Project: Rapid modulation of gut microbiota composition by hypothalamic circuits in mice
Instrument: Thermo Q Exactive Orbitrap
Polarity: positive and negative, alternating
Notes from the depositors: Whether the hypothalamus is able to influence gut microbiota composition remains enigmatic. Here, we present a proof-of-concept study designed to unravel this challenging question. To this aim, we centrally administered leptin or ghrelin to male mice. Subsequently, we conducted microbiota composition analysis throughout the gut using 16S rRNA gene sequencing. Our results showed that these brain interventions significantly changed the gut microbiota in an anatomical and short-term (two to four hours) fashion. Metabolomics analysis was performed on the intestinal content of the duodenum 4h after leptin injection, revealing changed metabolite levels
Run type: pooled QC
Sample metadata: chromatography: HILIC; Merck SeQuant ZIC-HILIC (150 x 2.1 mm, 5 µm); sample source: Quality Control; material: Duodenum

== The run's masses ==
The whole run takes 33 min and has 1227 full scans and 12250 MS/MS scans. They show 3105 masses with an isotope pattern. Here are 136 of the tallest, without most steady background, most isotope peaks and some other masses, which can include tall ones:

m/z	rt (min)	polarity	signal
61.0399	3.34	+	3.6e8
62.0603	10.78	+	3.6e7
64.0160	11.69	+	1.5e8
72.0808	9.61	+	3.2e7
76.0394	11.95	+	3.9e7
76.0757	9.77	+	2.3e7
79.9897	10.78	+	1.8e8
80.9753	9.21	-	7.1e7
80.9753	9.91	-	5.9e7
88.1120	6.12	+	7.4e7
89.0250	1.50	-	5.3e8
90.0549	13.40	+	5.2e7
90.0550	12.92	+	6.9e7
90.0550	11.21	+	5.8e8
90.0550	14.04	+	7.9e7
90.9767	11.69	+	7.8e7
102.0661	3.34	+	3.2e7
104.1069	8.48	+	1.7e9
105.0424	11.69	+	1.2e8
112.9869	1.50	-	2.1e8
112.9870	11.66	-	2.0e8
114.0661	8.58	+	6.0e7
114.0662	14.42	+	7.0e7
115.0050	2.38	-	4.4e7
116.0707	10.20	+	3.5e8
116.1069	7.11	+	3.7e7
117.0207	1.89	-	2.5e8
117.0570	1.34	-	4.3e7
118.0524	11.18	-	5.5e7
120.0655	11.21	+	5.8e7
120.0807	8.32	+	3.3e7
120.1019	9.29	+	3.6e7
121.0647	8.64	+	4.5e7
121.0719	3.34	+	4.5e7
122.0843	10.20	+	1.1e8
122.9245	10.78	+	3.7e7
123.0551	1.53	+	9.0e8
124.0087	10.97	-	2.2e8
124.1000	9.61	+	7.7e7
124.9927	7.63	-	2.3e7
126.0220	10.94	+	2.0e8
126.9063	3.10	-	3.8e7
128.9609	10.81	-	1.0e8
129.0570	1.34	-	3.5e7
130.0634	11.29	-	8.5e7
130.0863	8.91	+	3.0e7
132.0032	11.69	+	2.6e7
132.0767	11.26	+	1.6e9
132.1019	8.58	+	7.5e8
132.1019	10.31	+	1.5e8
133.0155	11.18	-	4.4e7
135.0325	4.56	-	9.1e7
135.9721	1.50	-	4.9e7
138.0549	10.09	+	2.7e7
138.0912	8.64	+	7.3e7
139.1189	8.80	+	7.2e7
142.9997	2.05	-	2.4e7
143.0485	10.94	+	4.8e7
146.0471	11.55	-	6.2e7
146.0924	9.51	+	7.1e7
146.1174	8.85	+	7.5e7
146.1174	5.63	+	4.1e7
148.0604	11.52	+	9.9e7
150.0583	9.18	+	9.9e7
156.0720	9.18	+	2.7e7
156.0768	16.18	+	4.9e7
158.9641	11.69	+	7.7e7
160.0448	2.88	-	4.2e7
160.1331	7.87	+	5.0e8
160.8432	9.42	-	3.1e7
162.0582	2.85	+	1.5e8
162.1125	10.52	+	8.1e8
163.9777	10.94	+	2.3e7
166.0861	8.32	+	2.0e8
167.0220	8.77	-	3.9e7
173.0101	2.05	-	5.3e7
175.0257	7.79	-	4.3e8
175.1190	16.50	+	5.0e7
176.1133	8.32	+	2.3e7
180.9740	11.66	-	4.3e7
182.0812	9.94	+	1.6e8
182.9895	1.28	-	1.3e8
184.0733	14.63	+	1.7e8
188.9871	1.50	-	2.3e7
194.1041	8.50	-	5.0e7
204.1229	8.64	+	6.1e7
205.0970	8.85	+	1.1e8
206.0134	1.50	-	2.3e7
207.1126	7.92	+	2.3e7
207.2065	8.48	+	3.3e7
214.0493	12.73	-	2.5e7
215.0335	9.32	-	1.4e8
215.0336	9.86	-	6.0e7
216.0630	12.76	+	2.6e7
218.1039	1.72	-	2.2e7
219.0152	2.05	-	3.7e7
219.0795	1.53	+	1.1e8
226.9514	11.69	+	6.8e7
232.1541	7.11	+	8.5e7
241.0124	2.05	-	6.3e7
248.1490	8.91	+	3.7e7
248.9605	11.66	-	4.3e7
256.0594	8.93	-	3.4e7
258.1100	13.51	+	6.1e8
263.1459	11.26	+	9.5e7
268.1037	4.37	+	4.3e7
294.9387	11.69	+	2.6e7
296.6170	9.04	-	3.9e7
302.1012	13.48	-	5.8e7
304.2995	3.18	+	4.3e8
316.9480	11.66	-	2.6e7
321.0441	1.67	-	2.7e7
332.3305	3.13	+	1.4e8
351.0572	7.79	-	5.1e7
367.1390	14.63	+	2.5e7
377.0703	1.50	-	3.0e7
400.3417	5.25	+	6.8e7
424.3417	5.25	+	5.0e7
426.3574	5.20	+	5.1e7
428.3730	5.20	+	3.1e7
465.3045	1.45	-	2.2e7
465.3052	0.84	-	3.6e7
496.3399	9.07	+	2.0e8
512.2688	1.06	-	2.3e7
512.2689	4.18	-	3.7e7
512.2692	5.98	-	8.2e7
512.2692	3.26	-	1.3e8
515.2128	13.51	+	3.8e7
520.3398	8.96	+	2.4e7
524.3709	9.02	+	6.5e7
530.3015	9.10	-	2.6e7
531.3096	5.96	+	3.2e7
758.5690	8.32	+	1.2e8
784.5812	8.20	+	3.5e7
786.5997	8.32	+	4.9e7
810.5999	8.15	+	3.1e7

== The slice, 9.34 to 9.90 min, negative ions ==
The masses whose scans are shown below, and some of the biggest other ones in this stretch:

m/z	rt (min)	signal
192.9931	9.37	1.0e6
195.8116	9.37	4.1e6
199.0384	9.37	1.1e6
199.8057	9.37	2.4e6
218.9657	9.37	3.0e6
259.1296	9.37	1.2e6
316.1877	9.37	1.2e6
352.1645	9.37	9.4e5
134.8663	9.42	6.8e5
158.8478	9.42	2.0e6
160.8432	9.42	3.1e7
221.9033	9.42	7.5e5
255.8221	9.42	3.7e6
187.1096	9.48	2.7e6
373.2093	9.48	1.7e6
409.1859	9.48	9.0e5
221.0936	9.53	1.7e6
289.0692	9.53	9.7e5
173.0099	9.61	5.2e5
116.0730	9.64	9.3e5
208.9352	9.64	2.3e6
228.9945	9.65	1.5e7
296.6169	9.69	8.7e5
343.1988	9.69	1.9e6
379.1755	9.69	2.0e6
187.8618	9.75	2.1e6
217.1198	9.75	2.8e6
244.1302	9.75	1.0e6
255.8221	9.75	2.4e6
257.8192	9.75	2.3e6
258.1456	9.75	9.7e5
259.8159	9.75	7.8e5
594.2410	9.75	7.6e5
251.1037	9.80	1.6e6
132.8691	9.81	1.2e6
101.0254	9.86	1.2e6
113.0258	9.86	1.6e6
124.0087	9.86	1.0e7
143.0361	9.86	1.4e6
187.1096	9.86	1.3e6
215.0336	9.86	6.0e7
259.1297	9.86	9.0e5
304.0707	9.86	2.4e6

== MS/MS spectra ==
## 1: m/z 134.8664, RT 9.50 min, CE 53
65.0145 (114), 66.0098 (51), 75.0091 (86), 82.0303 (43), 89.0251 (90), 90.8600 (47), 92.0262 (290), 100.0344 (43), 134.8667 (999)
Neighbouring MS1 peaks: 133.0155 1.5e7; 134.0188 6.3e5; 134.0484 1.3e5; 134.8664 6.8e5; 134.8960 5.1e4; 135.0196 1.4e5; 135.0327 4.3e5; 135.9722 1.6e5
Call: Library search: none. No confident formula.

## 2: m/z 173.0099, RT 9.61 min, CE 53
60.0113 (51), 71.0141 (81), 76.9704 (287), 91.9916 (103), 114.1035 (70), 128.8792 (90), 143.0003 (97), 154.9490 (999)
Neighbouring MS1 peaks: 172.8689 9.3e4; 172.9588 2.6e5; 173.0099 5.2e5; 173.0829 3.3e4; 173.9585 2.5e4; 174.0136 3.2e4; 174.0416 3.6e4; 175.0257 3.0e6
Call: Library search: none. No confident formula. Low-mass fragments fit 71.0141 C3H3O2-.

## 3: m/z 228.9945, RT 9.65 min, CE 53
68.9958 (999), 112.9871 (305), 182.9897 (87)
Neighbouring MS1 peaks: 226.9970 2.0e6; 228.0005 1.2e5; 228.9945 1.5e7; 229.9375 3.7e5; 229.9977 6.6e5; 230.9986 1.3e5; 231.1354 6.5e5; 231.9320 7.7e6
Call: Best ion formula, uncertain: C4H3F6O4-. Estimated probability 0.84.
Assigned peaks:
  m/z 68.9958 CF3- (C3H3F3O4 lost)
  m/z 182.9897 C3HF6O2- (CH2O2 lost)

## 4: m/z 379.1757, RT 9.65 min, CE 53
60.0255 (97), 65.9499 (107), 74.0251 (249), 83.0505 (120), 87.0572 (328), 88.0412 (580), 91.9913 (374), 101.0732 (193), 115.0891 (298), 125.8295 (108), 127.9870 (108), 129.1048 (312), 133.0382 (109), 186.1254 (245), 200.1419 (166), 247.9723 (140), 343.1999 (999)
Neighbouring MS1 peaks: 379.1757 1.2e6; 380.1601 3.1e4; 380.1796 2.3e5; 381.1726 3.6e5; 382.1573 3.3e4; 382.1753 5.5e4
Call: Likely formula C15H28N4O5 ([M+Cl]-, ion C15H28ClN4O5-). Another ion of the same compound would help confirm this. Estimated probability 0.80.
Assigned peaks:
  m/z 74.0251 C2H4NO2-
  m/z 83.0505 C5H7O-
  m/z 87.0572 C3H7N2O-
  m/z 88.0412 C3H6NO2-
  m/z 91.9913 C2H3ClNO-
  m/z 127.9870 C3N2O4-•
  m/z 186.1254 C8H16N3O2- (C7H12ClNO3 lost)
  m/z 343.1999 C15H27N4O5- (HCl lost)

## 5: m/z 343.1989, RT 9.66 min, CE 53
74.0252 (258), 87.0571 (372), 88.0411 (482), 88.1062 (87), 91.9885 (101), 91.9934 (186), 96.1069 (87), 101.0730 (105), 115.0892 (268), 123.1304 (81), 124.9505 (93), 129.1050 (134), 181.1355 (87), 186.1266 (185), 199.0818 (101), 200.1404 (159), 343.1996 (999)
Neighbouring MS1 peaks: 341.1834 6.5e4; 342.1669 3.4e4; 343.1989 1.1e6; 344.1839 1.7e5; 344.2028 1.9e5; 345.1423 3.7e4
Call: Appears at about the same time as scan 4, and the two masses fit one molecule, C15H28N4O5, as [M+Cl]- there and [M-H]- here. The ion is then C15H27N4O5-.
Assigned peaks:
  m/z 74.0252 C2H4NO2-
  m/z 87.0571 C3H7N2O-
  m/z 88.0411 C3H6NO2-
  m/z 101.0730 C4H9N2O-
  m/z 181.1355 C10H17N2O- (C5H10N2O4 lost)
  m/z 200.1404 C9H18N3O2- (C6H9NO3 lost)
  m/z 343.1996 precursor
Chance of each structure for C15H28N4O5 [M-H]-:
  CC(C)CC(N)C(=O)NC(C)C(=O)NC(C)C(=O)NC(C)C(=O)O 17%
  not listed 83%

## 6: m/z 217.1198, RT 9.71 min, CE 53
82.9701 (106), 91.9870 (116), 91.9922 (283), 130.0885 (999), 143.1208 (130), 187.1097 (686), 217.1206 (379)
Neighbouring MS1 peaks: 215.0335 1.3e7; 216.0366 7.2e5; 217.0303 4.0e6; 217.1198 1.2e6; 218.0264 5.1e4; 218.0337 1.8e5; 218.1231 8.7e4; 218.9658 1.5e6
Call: Tentatively Serylleucine, CC(C)CC(NC(=O)C(N)CO)C(=O)O or a related isomer (C9H18N2O4, [M-H]-). Estimated probability 0.62. Class: Carboxylic acids and derivatives. This scan alone may not settle the call. The spectrum may be mixed.
Assigned peaks:
  m/z 130.0885 C6H12NO2- (C3H5NO2 lost)
  m/z 187.1097 C8H15N2O3- (CH2O lost)
  m/z 217.1206 precursor
Chance of each structure for C9H18N2O4 [M-H]-:
  Serylleucine, CC(C)CC(NC(=O)C(N)CO)C(=O)O 32%
  Ser-Ile, CCC(C)C(NC(=O)C(N)CO)C(=O)O 10%
  not listed 58%

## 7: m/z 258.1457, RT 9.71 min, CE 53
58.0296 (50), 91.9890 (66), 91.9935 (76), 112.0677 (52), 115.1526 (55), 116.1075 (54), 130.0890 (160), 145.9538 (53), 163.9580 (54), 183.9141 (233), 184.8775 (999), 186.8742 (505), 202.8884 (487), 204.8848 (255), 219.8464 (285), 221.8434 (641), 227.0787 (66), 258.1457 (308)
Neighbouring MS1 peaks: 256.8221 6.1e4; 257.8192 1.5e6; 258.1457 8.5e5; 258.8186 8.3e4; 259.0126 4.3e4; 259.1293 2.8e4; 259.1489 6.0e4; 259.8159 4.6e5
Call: Likely inorganic or metal-containing ion. Estimated probability 0.80. The spectrum may be mixed.

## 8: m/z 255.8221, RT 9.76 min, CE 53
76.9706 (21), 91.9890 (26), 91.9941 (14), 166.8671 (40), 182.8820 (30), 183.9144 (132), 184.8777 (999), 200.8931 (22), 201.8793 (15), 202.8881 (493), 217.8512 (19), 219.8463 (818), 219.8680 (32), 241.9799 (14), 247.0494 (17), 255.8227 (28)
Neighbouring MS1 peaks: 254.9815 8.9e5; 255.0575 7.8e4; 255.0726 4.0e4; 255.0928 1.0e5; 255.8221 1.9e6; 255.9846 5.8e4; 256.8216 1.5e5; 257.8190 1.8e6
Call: Likely inorganic or metal-containing ion. Estimated probability 0.80.

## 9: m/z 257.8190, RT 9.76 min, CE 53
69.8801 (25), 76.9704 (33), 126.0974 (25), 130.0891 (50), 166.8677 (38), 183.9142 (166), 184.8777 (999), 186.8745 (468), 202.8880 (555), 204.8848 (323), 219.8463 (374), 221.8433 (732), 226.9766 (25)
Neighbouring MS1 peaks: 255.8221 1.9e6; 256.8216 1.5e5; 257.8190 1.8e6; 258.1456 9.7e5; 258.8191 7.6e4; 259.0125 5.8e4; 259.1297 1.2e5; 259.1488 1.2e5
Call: Likely inorganic or metal-containing ion. Estimated probability 0.80.

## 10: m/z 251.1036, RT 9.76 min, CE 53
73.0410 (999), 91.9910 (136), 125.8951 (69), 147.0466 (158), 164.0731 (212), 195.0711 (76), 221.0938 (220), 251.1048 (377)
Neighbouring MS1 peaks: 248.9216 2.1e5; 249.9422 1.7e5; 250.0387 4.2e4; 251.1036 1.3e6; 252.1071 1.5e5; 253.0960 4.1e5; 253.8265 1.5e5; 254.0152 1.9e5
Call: Likely Ser-phe, NC(CO)C(=O)NC(Cc1ccccc1)C(=O)O or a close isomer (C12H16N2O4, [M-H]-). Estimated probability 0.87. Class: Carboxylic acids and derivatives.
Assigned peaks:
  m/z 73.0410 C2H5N2O- (C10H10O3 lost)
  m/z 221.0938 C11H13N2O3- (CH2O lost)
  m/z 251.1048 precursor

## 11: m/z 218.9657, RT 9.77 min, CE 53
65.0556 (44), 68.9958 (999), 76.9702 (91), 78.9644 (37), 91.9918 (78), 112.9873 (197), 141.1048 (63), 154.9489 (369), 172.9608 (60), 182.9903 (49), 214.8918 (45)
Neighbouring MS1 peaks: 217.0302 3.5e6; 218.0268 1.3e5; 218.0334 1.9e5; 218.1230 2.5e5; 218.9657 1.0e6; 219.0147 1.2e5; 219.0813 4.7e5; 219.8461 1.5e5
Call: Best ion formula, uncertain: C3H2ClF6O2-. This scan alone may not settle the call. Estimated probability 0.83.
Assigned peaks:
  m/z 68.9958 CF3- (C2H2ClF3O2 lost)
  m/z 172.9608 C2ClF6- (CH2O2 lost)

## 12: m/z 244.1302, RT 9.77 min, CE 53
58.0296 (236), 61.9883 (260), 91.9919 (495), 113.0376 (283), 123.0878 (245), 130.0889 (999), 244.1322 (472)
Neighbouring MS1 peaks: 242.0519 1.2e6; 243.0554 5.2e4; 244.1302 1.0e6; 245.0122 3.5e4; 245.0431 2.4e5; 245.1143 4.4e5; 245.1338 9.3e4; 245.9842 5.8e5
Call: The ion is C10H18N3O4-. Much of the strong signal is not assigned to this ion.

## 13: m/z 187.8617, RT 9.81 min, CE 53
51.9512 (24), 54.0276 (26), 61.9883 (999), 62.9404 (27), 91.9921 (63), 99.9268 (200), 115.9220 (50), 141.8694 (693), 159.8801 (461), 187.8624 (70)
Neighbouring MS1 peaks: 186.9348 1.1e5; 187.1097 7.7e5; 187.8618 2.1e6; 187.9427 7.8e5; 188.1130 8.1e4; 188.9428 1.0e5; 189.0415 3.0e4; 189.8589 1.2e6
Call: Likely inorganic or metal-containing ion. Estimated probability 0.80.

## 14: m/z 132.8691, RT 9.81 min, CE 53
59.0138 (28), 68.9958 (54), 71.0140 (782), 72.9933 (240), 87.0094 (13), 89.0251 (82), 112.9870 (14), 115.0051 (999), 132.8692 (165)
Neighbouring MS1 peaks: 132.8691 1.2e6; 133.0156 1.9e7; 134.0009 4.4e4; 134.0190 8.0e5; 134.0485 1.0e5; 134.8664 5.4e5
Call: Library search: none. No confident formula. The spectrum may be mixed.

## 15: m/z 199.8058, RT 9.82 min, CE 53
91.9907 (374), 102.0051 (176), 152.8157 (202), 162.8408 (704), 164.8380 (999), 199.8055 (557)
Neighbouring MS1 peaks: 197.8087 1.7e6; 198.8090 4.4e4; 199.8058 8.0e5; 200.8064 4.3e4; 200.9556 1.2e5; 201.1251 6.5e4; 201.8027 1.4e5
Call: Likely inorganic or metal-containing ion. This scan alone may not settle the call. Estimated probability 0.74.

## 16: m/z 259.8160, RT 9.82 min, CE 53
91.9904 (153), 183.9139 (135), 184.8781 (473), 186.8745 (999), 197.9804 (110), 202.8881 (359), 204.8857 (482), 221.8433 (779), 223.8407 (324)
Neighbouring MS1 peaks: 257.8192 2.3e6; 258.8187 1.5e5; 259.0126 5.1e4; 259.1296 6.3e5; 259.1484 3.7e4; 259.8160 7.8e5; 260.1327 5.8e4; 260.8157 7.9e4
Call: Likely inorganic or metal-containing ion. Estimated probability 0.80.

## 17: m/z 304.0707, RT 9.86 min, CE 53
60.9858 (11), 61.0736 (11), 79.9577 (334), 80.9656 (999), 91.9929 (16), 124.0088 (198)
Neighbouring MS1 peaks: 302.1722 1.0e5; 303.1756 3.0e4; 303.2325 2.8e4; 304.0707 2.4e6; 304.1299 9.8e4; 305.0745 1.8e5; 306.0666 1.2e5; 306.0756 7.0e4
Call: Likely calcium adduct ion: CaC10H18NO7-. Estimated probability 0.55.

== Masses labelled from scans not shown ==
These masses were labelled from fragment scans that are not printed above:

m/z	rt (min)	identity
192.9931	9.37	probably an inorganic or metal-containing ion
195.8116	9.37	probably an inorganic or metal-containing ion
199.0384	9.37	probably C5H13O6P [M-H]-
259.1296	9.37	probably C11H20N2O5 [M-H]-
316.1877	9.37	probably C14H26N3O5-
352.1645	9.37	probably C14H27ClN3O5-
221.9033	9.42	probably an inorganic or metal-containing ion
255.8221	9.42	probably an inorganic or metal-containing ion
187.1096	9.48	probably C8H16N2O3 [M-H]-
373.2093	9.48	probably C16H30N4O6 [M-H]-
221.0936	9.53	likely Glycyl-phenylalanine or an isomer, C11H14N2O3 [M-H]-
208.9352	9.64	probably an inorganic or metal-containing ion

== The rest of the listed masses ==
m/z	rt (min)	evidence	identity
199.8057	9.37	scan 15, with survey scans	probably an isotope peak of 197.8086
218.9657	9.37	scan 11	tentatively C3H2ClF6O2-
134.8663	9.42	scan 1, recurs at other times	unknown (perhaps background, or a peak's tail)
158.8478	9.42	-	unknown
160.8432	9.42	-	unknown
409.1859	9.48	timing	probably [M+Cl]- of the molecule that gives 373.2093 (C16H30N4O6)
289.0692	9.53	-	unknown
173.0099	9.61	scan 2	unknown
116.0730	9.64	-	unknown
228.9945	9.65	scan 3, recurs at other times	tentatively C4H3F6O4- (perhaps background, or a peak's tail)
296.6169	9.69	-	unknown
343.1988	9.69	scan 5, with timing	probably [M-H]- of the molecule that gives 379.1755 (C15H28N4O5)
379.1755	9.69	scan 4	probably C15H28N4O5 [M+Cl]-
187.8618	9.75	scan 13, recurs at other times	probably an inorganic or metal-containing ion (perhaps background, or a peak's tail)
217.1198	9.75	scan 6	tentatively Serylleucine or an isomer, C9H18N2O4 [M-H]- (the spectrum may be mixed)
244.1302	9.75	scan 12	probably C10H18N3O4- (the spectrum may be mixed)
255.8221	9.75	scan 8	probably an inorganic or metal-containing ion
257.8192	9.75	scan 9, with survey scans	probably an isotope peak of 255.8221
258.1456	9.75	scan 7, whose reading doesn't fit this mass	unknown
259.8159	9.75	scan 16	probably an inorganic or metal-containing ion
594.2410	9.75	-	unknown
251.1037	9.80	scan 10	likely Ser-phe or an isomer, C12H16N2O4 [M-H]-
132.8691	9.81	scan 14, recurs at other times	unknown (perhaps background, or a peak's tail)
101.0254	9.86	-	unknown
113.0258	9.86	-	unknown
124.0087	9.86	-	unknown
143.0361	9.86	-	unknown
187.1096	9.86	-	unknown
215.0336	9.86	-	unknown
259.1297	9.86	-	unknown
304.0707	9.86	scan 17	probably a calcium adduct ion

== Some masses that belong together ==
- At 9.48 min, 2 masses probably come from one molecule, C16H30N4O6: 373.2093 [M-H]- and 409.1859 [M+Cl]-.
- At 9.69 min, 2 masses probably come from one molecule, C15H28N4O5: 379.1755 [M+Cl]- and 343.1988 [M-H]-.